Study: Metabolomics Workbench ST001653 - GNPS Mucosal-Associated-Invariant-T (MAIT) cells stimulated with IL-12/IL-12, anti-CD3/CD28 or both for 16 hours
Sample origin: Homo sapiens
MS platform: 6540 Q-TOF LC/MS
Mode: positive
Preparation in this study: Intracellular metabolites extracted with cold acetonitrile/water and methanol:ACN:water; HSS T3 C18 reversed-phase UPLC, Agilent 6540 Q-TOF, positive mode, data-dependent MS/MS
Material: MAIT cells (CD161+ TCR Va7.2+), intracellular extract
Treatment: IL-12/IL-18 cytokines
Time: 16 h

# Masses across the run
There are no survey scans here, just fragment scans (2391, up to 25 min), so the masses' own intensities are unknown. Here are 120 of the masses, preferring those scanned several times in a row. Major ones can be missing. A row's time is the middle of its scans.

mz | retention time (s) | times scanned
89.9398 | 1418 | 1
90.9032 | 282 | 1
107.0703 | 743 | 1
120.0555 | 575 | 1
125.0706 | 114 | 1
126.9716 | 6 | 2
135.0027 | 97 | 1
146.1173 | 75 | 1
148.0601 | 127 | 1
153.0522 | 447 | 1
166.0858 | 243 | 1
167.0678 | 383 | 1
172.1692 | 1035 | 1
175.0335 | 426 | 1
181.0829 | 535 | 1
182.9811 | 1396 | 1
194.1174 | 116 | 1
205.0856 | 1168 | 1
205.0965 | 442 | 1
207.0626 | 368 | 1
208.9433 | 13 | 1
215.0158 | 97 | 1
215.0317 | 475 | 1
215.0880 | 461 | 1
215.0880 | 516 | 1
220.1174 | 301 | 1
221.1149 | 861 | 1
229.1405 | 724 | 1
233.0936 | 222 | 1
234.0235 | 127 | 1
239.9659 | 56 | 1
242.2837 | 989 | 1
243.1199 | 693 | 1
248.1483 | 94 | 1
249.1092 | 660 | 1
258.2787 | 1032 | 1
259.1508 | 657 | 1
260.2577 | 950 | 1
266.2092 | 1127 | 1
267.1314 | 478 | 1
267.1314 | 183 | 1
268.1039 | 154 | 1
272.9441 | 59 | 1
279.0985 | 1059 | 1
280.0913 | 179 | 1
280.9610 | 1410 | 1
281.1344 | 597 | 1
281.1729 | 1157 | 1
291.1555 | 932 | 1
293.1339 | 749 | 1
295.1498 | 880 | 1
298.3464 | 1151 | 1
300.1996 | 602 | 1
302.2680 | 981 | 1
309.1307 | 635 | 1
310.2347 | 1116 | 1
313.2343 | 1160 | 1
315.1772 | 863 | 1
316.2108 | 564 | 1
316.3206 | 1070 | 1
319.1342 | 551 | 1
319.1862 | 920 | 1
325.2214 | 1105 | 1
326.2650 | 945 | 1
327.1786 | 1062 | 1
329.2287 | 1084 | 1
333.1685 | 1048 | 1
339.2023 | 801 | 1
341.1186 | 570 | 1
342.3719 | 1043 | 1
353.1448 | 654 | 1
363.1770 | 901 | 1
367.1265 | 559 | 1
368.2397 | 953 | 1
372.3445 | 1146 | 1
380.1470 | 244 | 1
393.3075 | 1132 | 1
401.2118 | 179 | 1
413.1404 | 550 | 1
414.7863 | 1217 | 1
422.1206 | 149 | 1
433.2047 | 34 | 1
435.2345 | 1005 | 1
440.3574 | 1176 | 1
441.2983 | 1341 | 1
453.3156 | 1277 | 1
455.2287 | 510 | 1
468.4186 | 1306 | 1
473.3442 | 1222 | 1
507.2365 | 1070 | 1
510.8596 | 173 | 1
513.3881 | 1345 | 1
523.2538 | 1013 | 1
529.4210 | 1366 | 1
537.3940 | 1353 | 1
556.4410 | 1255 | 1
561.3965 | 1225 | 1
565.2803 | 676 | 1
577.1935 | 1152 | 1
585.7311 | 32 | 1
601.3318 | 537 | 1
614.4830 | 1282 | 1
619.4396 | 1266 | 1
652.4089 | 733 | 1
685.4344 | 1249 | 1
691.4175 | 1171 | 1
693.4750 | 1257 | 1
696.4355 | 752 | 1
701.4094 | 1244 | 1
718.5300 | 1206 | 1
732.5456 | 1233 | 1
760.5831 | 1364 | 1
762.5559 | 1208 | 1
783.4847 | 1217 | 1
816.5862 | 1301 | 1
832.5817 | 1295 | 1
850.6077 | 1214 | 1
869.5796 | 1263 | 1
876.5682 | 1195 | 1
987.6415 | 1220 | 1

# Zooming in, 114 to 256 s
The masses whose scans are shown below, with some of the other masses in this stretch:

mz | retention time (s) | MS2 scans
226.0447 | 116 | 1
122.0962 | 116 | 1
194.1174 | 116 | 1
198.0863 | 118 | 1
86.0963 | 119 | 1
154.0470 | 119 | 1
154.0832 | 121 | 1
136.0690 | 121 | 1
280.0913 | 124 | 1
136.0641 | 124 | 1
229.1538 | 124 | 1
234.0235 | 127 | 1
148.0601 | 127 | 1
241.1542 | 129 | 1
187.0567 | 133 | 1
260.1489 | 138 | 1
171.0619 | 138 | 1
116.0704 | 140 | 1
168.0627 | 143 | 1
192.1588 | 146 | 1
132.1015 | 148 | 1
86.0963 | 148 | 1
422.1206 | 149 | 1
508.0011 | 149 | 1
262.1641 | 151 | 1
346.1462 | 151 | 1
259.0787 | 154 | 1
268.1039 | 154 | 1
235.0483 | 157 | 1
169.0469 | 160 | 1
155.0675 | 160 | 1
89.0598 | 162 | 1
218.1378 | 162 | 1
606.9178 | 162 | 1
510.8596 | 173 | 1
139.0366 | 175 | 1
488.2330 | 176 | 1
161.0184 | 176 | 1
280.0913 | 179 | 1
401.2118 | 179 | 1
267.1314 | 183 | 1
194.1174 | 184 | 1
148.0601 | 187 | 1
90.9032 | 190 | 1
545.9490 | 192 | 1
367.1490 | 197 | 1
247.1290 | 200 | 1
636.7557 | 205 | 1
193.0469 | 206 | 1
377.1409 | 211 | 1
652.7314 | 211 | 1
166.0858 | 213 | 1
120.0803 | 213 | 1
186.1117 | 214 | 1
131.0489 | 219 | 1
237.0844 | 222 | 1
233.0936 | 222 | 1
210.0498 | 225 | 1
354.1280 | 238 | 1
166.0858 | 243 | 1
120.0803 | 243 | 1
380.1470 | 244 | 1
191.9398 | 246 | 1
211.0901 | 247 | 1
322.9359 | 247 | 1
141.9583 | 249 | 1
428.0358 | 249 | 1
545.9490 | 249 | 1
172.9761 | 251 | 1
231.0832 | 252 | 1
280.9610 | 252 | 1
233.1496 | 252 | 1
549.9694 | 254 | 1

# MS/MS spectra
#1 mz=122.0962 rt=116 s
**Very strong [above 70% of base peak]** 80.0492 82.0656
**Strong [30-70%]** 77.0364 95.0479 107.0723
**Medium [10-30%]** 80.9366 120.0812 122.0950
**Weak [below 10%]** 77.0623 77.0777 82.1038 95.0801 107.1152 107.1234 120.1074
Likely formula C8H11N ([M+H]+, ion C8H12N+). Confidence 0.95.
Fragment ions:
- 80.0492 C5H6N+ (loss of C3H6)
- 82.0656 C5H8N+ (loss of C3H4)
- 107.0723 C7H9N+•
- 122.0950 C8H12N+ (precursor)
Candidates for C8H11N [M+H]+, with the chance of each:
- 2,4,6-Trimethylpyridine, Cc1cc(C)nc(C)c1, p=22%
- 4-propan-2-ylpyridine, CC(C)c1ccncc1, p=4%
- not listed, p=74%

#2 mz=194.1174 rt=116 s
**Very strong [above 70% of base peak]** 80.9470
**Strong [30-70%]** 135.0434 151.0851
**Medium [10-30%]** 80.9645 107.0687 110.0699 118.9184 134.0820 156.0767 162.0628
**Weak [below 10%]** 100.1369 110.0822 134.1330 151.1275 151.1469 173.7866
Tentative composition C11H16NO2+. Much of the strong signal is not assigned to this ion.

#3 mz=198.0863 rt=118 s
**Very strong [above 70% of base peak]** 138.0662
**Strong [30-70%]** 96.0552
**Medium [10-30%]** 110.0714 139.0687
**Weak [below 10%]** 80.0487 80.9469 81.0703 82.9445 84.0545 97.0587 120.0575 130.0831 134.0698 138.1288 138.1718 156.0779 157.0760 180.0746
Likely formula C8H11N3O3 ([M+H]+, ion C8H12N3O3+). Confidence 0.96.
Fragment ions:
- 80.0487 C5H6N+
- 96.0552 C4H6N3+
- 110.0714 C5H8N3+ (loss of C3H4O3)
- 138.0662 C6H8N3O+ (loss of C2H4O2)
Candidates for C8H11N3O3 [M+H]+, with the chance of each:
- 3-(2-acetamido-1H-imidazol-5-yl)propanoic acid, CC(=O)Nc1ncc(CCC(=O)O)[nH]1, p=18%
- CC(=O)Nc1nc[nH]c1CCC(=O)O (in silico), p=3%
- not listed, p=79%

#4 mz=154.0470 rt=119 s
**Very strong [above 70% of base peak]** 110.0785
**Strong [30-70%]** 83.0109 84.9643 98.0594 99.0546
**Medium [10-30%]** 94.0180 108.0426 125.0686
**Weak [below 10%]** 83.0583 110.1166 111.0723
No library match. No confident formula. Losses from the precursor: CH2O2 to 108.0426.

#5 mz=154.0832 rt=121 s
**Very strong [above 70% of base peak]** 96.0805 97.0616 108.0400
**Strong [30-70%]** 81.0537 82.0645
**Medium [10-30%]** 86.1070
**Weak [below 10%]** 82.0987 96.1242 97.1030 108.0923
Tentative composition C6H13NNaO2+. This scan alone may not settle the call. Confidence 0.64.
Fragment ions:
- 82.0645 C5H8N+
- 96.0805 C6H10N+
- 97.0616 C4H10NaO+ (loss of C2H3NO)
Candidates for C6H13NO2 [M+Na]+, with the chance of each:
- 4-(2-Hydroxyethyl)morpholine, OCCN1CCOCC1, p=24%
- not listed, p=76%

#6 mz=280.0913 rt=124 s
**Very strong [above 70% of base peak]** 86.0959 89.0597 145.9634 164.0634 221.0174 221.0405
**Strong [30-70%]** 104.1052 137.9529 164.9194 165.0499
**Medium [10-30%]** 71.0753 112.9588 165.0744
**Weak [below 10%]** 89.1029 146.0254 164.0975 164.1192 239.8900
Likely Glycero-3-phosphocholine, C[N+](C)(C)CCOP(=O)([O-])OCC(O)CO (C8H20NO6P, [M+Na]+).

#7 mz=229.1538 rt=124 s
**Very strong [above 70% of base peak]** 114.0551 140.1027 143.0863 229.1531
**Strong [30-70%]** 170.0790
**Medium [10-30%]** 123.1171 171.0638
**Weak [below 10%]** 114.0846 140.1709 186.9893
Tentative composition C11H21N2O3+. This scan alone may not settle the call.

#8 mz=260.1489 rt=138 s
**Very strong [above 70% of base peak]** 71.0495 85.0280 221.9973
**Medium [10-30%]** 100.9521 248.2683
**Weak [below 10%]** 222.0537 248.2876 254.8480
Ion formula C12H22NO5+; adduct and structure open. Confidence 0.99.
Fragment ions:
- 71.0495 C4H7O+
- 85.0280 C4H5O2+

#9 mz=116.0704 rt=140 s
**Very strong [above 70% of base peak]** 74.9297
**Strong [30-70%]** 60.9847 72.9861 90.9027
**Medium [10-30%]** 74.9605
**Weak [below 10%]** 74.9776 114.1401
Ion formula C5H10NO2+; adduct and structure open. Much of the strong signal is not assigned to this ion.

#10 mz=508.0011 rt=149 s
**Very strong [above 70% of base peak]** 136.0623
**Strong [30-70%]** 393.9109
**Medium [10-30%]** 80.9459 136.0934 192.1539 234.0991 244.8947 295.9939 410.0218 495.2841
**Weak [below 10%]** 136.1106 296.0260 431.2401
Ion formula C10H17N5O13P3+; adduct and structure open. Confidence 0.94.
Fragment ions:
- 393.9109 C6H7NO13P3+

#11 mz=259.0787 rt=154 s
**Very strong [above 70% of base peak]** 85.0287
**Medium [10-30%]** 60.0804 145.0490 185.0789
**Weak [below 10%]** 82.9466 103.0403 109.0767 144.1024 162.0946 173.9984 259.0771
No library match. No confident formula. Losses from the precursor: C2H2O3 to 185.0789. By mass alone: 85.0287 C4H5O2+. Possible markers: 85.0287 (the acylcarnitine marker).

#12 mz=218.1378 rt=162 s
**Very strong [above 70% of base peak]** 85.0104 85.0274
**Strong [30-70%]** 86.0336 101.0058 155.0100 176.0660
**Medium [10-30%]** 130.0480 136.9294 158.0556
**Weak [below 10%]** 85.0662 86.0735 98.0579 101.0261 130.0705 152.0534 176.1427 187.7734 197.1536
Ion formula C10H20NO4+; adduct and structure open. Much of the strong signal is not assigned to this ion.

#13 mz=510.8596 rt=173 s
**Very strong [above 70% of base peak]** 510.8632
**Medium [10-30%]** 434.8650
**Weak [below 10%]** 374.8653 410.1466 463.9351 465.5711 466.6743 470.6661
Likely inorganic or metal-containing ion. Confidence 0.65.

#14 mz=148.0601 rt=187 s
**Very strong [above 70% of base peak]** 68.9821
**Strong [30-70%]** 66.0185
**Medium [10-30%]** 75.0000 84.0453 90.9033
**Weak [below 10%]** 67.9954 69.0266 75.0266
Tentative composition C5H10NO4+. Much of the strong signal is not assigned to this ion.

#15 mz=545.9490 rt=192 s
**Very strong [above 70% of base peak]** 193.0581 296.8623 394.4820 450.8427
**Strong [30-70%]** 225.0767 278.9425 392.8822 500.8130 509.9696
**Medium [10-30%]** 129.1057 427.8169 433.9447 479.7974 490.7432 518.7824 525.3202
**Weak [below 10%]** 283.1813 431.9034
Likely inorganic or metal-containing ion. Confidence 0.65.

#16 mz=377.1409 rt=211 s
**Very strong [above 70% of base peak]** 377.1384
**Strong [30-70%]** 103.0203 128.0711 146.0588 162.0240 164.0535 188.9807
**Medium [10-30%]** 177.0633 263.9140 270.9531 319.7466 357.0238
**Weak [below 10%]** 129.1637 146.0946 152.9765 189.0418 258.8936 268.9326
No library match. No confident formula. By mass alone: 129.1637 C9H21+, 128.0711 C6H10NO2+.

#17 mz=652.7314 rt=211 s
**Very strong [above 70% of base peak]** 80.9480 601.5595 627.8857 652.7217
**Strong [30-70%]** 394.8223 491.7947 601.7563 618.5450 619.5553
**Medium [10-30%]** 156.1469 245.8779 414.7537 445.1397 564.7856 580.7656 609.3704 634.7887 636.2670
Likely inorganic or metal-containing ion. Confidence 0.65.

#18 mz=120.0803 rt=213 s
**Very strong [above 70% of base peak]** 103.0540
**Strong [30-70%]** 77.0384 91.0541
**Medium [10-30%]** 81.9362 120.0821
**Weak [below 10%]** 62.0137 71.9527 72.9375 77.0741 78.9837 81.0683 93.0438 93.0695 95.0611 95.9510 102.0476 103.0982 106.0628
Ion formula C8H10N+; adduct and structure open. This scan alone may not settle the call. Confidence 0.98.
Fragment ions:
- 77.0384 C6H5+ (loss of C2H5N)
- 91.0541 C7H7+ (loss of CH3N)
- 93.0695 C7H9+ (loss of HCN)
- 103.0540 C8H7+ (loss of NH3)
- 120.0821 C8H10N+ (precursor)

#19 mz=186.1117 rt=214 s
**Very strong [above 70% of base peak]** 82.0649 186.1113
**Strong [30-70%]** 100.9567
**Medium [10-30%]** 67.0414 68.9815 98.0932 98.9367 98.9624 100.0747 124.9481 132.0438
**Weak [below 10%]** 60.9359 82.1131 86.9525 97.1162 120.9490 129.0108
Likely formula C9H15NO3 ([M+H]+, ion C9H16NO3+).

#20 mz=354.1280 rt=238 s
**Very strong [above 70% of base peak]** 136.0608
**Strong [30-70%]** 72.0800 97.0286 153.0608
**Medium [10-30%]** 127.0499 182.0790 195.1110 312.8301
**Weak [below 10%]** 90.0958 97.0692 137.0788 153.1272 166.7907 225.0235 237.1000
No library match. No confident formula. By mass alone: 127.0499 C5H7N2O2+, 97.0286 C5H5O2+, 72.0800 C4H10N+.

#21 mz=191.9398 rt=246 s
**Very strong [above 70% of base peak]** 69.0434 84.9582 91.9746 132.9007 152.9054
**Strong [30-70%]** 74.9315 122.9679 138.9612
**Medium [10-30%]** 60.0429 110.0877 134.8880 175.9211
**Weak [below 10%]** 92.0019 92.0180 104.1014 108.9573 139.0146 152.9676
Likely inorganic or metal-containing ion. Confidence 0.65.

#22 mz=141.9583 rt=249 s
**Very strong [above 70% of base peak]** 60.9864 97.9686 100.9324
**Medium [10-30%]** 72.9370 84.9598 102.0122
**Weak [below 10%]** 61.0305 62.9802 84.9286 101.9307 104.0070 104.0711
Likely inorganic or metal-containing ion. Confidence 0.80.

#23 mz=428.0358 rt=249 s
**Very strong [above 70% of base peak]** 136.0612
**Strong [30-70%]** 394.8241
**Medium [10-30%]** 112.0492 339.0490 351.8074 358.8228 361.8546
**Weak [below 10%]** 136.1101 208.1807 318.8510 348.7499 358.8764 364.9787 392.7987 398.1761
[M+H]+ of C10H15N5O10P2; a weak lead is Adenosine 3',5'-diphosphate, Nc1ncnc2c1ncn2C1OC(COP(=O)(O)O)C(OP(=O)(O)O)C1O or something close to it.

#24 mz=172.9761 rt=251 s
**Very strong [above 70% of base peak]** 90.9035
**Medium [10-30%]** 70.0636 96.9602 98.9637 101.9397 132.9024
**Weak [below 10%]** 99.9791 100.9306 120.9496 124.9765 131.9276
Likely inorganic or metal-containing ion. Confidence 0.80.

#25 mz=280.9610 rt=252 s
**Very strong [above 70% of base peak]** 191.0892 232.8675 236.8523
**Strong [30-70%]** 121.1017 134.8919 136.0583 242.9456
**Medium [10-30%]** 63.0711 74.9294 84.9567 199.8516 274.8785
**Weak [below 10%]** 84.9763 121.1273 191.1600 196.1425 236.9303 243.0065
Likely inorganic or metal-containing ion. Confidence 0.65.

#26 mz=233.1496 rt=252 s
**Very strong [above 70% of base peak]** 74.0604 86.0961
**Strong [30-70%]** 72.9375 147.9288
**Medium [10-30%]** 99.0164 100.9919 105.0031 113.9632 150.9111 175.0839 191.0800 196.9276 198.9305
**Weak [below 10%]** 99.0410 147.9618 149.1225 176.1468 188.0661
Likely formula C10H20N2O4 ([M+H]+, ion C10H21N2O4+). Much of the strong signal is not assigned to this ion.

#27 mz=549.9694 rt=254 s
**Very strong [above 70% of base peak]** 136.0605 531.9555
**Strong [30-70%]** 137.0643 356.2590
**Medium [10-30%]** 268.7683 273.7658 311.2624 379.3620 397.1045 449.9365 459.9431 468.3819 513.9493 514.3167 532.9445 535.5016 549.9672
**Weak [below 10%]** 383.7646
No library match. Candidate ion formulas, none certain: C21H11BrF2N3O8+ 0.22; C18H11Cl2FN3O12+ 0.15; C18H11FKN3O12P+ 0.09. Losses from the precursor: NH3 to 532.9445, 2 H2O to 513.9493.

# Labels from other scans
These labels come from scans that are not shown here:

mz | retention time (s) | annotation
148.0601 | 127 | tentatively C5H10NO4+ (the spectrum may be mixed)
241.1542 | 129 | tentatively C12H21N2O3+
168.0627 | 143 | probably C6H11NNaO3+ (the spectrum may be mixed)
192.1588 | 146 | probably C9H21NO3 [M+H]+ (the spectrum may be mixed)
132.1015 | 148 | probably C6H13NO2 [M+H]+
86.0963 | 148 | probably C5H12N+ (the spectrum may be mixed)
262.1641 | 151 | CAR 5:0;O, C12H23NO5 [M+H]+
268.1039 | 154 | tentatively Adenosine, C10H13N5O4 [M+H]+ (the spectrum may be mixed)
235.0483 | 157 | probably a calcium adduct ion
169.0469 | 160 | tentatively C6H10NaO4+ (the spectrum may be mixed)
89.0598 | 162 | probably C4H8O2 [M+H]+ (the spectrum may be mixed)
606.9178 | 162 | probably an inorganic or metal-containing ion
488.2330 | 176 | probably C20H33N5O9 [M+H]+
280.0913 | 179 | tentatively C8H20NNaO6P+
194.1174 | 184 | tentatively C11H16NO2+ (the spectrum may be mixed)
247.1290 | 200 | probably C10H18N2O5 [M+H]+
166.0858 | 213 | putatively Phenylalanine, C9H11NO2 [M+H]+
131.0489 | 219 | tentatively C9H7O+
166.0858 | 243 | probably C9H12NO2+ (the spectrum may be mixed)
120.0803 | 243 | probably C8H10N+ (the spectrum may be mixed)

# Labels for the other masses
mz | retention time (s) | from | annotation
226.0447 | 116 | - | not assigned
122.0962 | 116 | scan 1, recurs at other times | probably C8H11N [M+H]+ (perhaps background, or a peak's tail)
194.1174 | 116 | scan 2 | tentatively C11H16NO2+ (the spectrum may be mixed)
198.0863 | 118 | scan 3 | probably C8H11N3O3 [M+H]+
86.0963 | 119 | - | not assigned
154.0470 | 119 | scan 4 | not assigned
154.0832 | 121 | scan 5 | tentatively C6H13NNaO2+
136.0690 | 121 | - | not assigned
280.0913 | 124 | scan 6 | likely Glycero-3-phosphocholine, C8H20NO6P [M+Na]+
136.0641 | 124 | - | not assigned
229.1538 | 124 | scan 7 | tentatively C11H21N2O3+
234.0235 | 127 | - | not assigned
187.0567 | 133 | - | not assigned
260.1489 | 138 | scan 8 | C12H22NO5+
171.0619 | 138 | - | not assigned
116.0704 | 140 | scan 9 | probably C5H10NO2+ (the spectrum may be mixed)
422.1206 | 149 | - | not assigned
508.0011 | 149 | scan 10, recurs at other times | C10H17N5O13P3+ (perhaps background, or a peak's tail)
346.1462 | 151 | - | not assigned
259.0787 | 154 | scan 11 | not assigned
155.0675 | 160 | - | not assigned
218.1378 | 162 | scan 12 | probably C10H20NO4+ (the spectrum may be mixed)
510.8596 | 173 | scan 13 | probably an inorganic or metal-containing ion
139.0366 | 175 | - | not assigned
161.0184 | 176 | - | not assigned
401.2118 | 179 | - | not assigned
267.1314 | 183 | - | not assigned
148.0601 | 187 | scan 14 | tentatively C5H10NO4+ (the spectrum may be mixed)
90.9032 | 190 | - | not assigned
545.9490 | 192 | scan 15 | probably an inorganic or metal-containing ion
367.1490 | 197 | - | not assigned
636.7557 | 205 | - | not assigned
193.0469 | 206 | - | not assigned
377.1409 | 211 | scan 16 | not assigned
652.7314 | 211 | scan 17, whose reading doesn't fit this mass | not assigned
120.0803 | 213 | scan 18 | probably C8H10N+
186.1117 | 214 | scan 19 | probably C9H15NO3 [M+H]+
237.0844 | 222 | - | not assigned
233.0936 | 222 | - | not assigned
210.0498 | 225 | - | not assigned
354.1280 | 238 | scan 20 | not assigned
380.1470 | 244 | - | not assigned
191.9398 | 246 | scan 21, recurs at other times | probably an inorganic or metal-containing ion (perhaps background, or a peak's tail)
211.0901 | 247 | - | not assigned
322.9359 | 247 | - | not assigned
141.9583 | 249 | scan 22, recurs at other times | probably an inorganic or metal-containing ion (perhaps background, or a peak's tail)
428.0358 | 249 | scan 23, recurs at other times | tentatively Adenosine 3',5'-diphosphate or an isomer, C10H15N5O10P2 [M+H]+ (perhaps background, or a peak's tail)
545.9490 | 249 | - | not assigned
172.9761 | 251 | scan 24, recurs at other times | probably an inorganic or metal-containing ion (perhaps background, or a peak's tail)
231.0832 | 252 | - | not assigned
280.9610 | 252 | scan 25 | probably an inorganic or metal-containing ion
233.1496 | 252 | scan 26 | probably C10H20N2O4 [M+H]+ (the spectrum may be mixed)
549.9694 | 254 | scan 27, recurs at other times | not assigned (perhaps background, or a peak's tail)